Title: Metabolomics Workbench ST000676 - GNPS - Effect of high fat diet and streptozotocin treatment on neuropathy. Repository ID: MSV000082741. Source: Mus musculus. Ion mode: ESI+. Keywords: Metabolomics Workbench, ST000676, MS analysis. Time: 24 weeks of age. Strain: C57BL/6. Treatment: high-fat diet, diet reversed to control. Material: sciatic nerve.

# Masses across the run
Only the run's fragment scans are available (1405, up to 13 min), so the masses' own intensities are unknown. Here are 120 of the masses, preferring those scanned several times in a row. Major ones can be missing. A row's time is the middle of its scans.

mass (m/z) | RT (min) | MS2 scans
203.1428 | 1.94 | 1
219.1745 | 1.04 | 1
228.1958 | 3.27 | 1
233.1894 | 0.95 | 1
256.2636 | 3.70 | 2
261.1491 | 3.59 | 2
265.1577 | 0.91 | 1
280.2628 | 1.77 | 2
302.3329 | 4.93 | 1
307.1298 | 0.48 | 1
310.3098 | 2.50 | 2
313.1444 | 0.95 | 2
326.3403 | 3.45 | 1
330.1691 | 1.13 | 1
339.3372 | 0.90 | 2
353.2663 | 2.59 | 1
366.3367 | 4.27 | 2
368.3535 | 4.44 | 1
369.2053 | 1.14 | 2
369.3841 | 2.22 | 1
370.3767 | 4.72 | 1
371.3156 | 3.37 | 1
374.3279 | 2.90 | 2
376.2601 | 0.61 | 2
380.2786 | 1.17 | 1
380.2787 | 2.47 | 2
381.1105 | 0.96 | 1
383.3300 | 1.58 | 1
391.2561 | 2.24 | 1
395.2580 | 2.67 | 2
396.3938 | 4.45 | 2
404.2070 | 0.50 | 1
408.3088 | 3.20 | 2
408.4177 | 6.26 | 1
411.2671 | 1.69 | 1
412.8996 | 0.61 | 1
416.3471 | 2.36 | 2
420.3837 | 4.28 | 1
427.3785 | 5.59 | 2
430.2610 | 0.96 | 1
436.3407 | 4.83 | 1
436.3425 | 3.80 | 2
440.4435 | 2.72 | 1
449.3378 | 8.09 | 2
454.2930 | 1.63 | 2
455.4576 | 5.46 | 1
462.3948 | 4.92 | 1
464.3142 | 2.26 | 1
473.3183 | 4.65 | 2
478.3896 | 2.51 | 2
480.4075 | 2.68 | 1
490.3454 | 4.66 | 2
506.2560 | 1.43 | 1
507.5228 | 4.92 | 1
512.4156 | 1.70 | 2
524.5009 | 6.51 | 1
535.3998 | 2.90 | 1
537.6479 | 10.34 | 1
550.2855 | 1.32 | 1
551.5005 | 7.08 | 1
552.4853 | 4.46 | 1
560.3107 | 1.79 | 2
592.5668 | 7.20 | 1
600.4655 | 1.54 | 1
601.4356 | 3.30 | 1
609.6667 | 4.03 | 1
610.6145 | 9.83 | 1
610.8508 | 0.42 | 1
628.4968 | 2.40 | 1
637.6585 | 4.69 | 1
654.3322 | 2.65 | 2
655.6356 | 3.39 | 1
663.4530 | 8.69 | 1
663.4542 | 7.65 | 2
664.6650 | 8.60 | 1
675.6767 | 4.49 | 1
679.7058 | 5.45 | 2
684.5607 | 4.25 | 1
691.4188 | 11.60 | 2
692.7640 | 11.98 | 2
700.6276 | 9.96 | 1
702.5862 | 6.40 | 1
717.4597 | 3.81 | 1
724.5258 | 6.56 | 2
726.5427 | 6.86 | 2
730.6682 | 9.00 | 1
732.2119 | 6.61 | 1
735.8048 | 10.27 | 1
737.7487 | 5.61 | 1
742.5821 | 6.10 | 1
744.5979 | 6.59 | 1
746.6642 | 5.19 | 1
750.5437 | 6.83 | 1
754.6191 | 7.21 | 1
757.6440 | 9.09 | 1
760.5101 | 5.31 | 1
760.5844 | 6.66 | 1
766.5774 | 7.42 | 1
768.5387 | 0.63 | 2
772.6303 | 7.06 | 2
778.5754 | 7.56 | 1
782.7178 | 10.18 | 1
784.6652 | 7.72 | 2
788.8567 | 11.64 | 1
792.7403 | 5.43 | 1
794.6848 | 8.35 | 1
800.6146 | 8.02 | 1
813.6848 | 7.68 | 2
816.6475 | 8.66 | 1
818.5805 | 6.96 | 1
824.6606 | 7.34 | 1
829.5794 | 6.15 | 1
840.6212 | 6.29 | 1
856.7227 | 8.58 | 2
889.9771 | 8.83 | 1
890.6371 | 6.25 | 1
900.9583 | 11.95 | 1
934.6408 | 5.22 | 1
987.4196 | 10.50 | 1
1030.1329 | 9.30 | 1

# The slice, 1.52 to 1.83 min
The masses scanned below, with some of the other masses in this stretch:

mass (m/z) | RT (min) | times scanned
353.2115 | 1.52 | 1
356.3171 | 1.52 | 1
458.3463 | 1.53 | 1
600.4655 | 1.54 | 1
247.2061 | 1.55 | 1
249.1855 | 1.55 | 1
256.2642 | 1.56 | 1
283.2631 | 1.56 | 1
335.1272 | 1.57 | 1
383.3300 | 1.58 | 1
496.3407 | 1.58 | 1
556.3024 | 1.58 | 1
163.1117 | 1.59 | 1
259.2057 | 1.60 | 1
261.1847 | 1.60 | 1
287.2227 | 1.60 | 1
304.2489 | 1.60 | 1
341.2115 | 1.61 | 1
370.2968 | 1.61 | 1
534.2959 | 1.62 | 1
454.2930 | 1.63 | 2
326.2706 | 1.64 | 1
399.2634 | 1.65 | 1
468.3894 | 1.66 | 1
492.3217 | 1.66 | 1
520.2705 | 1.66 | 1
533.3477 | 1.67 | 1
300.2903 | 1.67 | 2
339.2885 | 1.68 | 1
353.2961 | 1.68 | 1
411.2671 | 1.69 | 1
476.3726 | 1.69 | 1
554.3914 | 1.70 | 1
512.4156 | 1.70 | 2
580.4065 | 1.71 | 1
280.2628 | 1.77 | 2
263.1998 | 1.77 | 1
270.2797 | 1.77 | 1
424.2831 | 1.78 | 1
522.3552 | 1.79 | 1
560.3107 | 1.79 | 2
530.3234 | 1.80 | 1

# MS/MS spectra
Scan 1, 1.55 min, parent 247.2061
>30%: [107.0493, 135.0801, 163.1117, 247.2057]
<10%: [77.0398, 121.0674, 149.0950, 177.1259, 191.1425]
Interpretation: Tentative composition C17H27O+.
Annotated peaks:
247.2057 C17H27O+ (precursor)
163.1117 C11H15O+ (loss of C6H12)
135.0801 C9H11O+
107.0493 C7H7O+

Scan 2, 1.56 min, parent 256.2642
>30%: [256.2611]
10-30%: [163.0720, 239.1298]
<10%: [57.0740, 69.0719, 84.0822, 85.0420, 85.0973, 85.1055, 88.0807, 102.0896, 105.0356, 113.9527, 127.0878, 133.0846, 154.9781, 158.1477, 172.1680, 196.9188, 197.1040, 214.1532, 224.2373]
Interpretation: Losses from the precursor: CH4O to 224.2373.

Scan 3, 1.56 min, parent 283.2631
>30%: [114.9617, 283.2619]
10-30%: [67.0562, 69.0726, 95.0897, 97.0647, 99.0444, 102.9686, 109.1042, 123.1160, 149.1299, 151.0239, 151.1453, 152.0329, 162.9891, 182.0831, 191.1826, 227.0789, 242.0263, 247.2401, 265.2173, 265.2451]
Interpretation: Tentative composition C18H35O2+.

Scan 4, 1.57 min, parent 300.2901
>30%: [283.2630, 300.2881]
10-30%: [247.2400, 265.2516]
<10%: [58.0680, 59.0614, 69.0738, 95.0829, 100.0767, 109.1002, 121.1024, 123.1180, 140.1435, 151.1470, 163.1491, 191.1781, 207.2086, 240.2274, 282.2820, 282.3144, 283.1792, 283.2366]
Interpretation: Likely formula C18H37NO2 ([M+H]+, ion C18H38NO2+). This scan alone may not settle the call.
Annotated peaks:
300.2881 C18H38NO2+ (precursor)
283.2630 C18H35O2+ (loss of NH3)
265.2516 C18H33O+ (loss of H2O + NH3)
163.1491 C12H19+
140.1435 C9H18N+
123.1180 C9H15+
121.1024 C9H13+
100.0767 C5H10NO+

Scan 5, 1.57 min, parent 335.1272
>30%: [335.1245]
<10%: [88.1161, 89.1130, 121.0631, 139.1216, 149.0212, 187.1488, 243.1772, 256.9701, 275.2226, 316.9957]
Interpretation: Tentative composition C19H20NaO4+. This ion alone may not settle the call.

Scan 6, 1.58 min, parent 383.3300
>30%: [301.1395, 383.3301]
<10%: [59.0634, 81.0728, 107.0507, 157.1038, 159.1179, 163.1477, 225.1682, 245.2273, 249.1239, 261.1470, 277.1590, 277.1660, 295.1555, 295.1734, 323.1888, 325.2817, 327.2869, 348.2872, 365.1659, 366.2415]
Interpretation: Tentative composition C27H43O+. This spectrum alone may not be enough to confirm it.

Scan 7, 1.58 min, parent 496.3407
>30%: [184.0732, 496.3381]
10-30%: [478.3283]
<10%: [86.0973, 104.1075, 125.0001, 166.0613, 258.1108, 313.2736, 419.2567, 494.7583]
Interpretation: lysophosphatidylcholine; LPC 16:0; C24H50NO7P; [M+H]+.
Annotated peaks:
496.3381 C24H51NO7P+ (precursor)
478.3283 C24H49NO6P+ (loss of H2O)
313.2736 C19H37O3+
184.0732 C5H15NO4P+
125.0001 C2H6O4P+
104.1075 C5H14NO+

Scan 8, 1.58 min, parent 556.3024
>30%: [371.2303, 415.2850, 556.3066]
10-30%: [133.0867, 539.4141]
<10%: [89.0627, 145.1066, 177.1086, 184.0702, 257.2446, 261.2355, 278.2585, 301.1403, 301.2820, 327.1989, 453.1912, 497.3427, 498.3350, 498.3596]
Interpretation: Tentative composition C28H47NO8P+. Likely class: Glycerophospholipids.
Annotated peaks:
556.3066 C28H47NO8P+ (precursor)
415.2850 C26H39O4+
301.1403 C11H26O7P+

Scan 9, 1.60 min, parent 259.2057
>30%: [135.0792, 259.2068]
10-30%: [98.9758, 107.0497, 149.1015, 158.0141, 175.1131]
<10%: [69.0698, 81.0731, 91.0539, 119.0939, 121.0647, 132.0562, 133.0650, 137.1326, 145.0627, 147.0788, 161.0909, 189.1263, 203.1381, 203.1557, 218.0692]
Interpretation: Tentative composition C18H27O+. This scan alone may not settle the call.

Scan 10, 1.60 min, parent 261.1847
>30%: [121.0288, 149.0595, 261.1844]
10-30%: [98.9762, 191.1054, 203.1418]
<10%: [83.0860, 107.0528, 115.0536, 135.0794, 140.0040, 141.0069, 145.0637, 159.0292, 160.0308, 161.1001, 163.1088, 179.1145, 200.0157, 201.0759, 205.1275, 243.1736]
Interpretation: Ion formula C17H25O2+; adduct and structure open.
Annotated peaks:
261.1844 C17H25O2+ (precursor)
243.1736 C17H23O+ (loss of H2O)
203.1418 C14H19O+ (loss of C3H6O)
149.0595 C9H9O2+
121.0288 C7H5O2+
83.0860 C6H11+

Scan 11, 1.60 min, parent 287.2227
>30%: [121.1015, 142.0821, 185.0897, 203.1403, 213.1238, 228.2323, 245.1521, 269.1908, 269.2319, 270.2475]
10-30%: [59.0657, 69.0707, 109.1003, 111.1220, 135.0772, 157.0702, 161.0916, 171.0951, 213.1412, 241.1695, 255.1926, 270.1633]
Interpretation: Tentative composition C16H31O4+. This scan alone may not settle the call.

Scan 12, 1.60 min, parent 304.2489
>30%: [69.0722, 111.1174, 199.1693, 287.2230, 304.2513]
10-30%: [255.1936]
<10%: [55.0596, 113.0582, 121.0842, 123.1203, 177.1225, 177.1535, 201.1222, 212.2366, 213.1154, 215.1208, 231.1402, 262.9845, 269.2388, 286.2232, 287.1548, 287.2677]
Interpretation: Losses from the precursor: NH3 to 287.2230. Tentative formulas, best first: C16H34NO4+ 0.87. If C16H34NO4+: peaks explained: 287.2230 C16H31O4+, 199.1693 C12H23O2+, 111.1174 C8H15+.

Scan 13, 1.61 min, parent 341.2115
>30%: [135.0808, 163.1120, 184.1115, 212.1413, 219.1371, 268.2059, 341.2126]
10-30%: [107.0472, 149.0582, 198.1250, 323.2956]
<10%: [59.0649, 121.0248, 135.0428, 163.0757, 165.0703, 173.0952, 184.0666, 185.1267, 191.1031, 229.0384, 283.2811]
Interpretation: Likely formula C22H28O3 ([M+H]+, ion C22H29O3+).
Annotated peaks:
341.2126 C22H29O3+ (precursor)
219.1371 C14H19O2+
173.0952 C12H13O+
165.0703 C13H9+
163.1120 C11H15O+
163.0757 C10H11O2+
135.0808 C9H11O+

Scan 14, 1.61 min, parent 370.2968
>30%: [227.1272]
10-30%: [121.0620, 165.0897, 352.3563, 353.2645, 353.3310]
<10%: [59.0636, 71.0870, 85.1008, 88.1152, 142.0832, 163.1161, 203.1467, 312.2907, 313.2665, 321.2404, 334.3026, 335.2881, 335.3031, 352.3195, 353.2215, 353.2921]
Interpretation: Small ions: 85.1008 C6H13+. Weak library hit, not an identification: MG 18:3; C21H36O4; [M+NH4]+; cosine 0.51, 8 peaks.

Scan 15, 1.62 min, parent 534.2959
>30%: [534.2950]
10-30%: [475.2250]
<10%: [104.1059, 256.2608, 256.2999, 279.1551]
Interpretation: Appears at about the same time as scan 7, and the two masses fit one molecule, C24H50NO7P, as [M+H]+ there and [M+K]+ here. Tentatively the lipid LPC 16:0 (C24H50NO7P, [M+K]+).
Annotated peaks:
534.2950 C24H50KNO7P+ (precursor)
475.2250 C21H41KO7P+ (loss of C3H9N)
256.2999 C17H38N+

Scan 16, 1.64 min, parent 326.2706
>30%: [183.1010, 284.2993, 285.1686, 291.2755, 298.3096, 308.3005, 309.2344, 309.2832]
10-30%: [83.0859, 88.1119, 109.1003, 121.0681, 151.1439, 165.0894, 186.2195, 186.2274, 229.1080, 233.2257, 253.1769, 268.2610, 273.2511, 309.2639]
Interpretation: Tentative composition C19H36NO3+. This scan alone may not settle the call.

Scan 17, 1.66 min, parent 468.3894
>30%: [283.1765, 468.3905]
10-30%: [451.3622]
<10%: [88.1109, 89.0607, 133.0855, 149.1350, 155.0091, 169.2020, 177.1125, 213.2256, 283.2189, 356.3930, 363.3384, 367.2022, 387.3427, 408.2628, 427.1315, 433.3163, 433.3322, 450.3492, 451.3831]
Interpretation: Tentatively Hexaethylene glycol monododecyl ether, CCCCCCCCCCCCOCCOCCOCCOCCOCCOCCO or a related isomer (C24H50O7, [M+NH4]+). Likely class: Organooxygen compounds. This scan alone may not settle the call.
Annotated peaks:
468.3905 C24H54NO7+ (precursor)
451.3622 C24H51O7+ (loss of NH3)
283.1765 C12H27O7+

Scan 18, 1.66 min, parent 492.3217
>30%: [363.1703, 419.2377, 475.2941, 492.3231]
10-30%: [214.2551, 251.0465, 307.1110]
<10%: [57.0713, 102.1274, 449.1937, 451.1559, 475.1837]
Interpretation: Likely formula C28H43O4P ([M+NH4]+, ion C28H47NO4P+). Likely class: Organic phosphoric acids and derivatives.
Chance of each structure for C28H43O4P [M+NH4]+:
bis(2,4-ditert-butylphenyl) hydrogen phosphate, CC(C)(C)c1ccc(OP(=O)(O)Oc2ccc(C(C)(C)C)cc2C(C)(C)C)c(C(C)(C)C)c1, p=43%
not listed, p=57%
Annotated peaks:
492.3231 C28H47NO4P+ (precursor)
419.2377 C24H36O4P+ (loss of C4H11N)
363.1703 C20H28O4P+
307.1110 C16H20O4P+
251.0465 C12H12O4P+

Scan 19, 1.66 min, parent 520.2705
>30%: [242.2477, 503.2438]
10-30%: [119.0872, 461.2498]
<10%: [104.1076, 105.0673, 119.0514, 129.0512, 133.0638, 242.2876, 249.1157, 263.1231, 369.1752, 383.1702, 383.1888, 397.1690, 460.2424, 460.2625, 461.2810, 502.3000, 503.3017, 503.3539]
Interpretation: Losses from the precursor: NH3 to 503.2438.

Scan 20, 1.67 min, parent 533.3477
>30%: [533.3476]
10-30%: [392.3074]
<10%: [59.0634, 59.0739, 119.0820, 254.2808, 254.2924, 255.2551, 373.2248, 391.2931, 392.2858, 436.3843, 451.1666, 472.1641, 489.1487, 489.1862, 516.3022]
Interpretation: Tentative composition C30H50N2O4P+. This ion alone may not settle the call.
Annotated peaks:
533.3476 C30H50N2O4P+ (precursor)
436.3843 C30H48N2+•
373.2248 C18H34N2O4P+

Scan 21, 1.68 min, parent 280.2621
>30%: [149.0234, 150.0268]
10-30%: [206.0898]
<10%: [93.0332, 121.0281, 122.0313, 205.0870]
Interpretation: Tentative composition C18H34NO+. This ion alone may not settle the call. Some main peaks are unassigned, so the spectrum may be mixed.

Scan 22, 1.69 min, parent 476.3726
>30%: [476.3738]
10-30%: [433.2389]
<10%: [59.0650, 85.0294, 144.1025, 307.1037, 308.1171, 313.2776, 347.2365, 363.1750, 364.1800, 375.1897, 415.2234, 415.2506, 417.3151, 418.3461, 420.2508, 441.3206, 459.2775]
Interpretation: Small ions: 144.1025 C7H14NO2+, 85.0294 C4H5O2+.

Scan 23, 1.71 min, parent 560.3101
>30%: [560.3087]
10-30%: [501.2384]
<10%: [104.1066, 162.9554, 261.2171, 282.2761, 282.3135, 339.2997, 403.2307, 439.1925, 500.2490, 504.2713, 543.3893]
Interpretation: Tentatively the lipid LPC 18:1 (C26H52NO7P, [M+K]+). This scan alone may not settle the call.
Annotated peaks:
560.3087 C26H52KNO7P+ (precursor)
501.2384 C23H43KO7P+ (loss of C3H9N)
162.9554 C2H5KO4P+
104.1066 C5H14NO+

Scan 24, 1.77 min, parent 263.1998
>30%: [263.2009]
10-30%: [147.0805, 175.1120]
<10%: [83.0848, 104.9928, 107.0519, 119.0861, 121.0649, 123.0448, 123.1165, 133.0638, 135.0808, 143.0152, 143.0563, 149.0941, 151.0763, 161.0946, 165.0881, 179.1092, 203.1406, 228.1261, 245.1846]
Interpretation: Likely formula C17H26O2 ([M+H]+, ion C17H27O2+). This scan alone may not settle the call.
Annotated peaks:
263.2009 C17H27O2+ (precursor)
175.1120 C12H15O+ (loss of C5H12O)
151.0763 C9H11O2+
147.0805 C10H11O+
135.0808 C9H11O+
123.1165 C9H15+
123.0448 C7H7O2+
121.0649 C8H9O+
119.0861 C9H11+
83.0848 C6H11+

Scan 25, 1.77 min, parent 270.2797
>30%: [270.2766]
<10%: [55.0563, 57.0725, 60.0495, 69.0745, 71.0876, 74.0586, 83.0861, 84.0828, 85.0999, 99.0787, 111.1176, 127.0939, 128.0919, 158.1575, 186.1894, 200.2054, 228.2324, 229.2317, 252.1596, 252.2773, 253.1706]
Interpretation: Losses from the precursor: C3H6 to 228.2324. Small ions: 111.1176 C8H15+, 83.0861 C6H11+.

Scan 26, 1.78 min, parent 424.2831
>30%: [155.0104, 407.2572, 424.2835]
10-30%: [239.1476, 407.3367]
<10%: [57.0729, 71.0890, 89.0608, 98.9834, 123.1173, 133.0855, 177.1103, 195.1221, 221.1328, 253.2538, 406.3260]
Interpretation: Losses from the precursor: NH3 to 407.2572. Tentative formulas, best first: C20H43NO6P+ 0.72. If C20H43NO6P+: peaks explained: 407.2572 C20H40O6P+, 253.2538 C17H33O+, 155.0104 C3H8O5P+, 133.0855 C6H13O3+.

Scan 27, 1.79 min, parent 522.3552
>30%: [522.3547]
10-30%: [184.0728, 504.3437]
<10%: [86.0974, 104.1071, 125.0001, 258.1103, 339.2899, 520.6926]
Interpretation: Appears at about the same time as scan 23, and together they fit one molecule, C26H52NO7P, as [M+K]+ there and [M+H]+ here. LPC 18:1, C26H52NO7P, [M+H]+; lysophosphatidylcholine by its class-specific fragments.
Annotated peaks:
522.3547 C26H53NO7P+ (precursor)
504.3437 C26H51NO6P+ (loss of H2O)
339.2899 C21H39O3+
184.0728 C5H15NO4P+
125.0001 C2H6O4P+
104.1071 C5H14NO+

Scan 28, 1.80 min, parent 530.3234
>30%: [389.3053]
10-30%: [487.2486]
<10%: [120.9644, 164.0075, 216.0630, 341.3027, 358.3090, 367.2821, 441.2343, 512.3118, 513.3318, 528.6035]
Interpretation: LPE 22:4, C27H48NO7P, [M+H]+; lysophosphatidylethanolamine by its class-specific fragments.
Annotated peaks:
389.3053 C25H41O3+

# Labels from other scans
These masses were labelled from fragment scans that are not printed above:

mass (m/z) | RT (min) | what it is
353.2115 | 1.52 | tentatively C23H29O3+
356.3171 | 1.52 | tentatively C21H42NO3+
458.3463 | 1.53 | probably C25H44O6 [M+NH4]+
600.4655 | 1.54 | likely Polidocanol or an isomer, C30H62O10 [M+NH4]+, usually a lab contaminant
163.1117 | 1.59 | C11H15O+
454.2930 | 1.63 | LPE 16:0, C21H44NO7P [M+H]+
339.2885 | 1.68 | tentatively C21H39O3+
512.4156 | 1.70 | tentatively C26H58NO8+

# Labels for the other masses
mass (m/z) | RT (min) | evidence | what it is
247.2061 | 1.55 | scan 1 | tentatively C17H27O+
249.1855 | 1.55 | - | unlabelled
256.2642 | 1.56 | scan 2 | unlabelled
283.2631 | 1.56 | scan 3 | tentatively C18H35O2+
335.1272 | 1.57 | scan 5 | tentatively C19H20NaO4+
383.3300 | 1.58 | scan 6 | tentatively C27H43O+
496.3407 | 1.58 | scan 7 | LPC 16:0, C24H50NO7P [M+H]+
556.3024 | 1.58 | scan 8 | tentatively C28H47NO8P+
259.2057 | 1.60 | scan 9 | tentatively C18H27O+
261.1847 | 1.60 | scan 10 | C17H25O2+
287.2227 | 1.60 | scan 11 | tentatively C16H31O4+
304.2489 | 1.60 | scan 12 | unlabelled
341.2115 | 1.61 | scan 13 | probably C22H28O3 [M+H]+
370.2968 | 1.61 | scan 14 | unlabelled
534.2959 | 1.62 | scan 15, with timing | probably [M+K]+ of the molecule that gives 496.3407 (LPC 16:0)
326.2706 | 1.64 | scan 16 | tentatively C19H36NO3+
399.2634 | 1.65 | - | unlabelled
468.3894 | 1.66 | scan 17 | tentatively Hexaethylene glycol monododecyl ether or an isomer, C24H50O7 [M+NH4]+, usually a lab contaminant
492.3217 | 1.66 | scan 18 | probably C28H43O4P [M+NH4]+
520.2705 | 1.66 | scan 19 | unlabelled
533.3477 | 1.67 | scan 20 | tentatively C30H50N2O4P+
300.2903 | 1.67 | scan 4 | probably C18H37NO2 [M+H]+
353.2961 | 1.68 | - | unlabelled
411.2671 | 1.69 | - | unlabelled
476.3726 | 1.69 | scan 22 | unlabelled
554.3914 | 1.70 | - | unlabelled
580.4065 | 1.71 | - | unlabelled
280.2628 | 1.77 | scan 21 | tentatively C18H34NO+ (the spectrum may be mixed)
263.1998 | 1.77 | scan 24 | probably C17H26O2 [M+H]+
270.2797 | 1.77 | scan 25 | unlabelled
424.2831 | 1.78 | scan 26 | unlabelled
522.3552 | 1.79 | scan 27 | LPC 18:1, C26H52NO7P [M+H]+
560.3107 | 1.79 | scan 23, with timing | probably [M+K]+ of the molecule that gives 522.3552 (LPC 18:1)
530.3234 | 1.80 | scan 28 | LPE 22:4, C27H48NO7P [M+H]+

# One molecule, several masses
- At 1.58 min, 2 masses probably come from one molecule, LPC 16:0 (C24H50NO7P): 496.3407 [M+H]+ and 534.2959 [M+K]+.
- At 1.79 min, 2 masses probably come from one molecule, LPC 18:1 (C26H52NO7P): 522.3552 [M+H]+ and 560.3107 [M+K]+.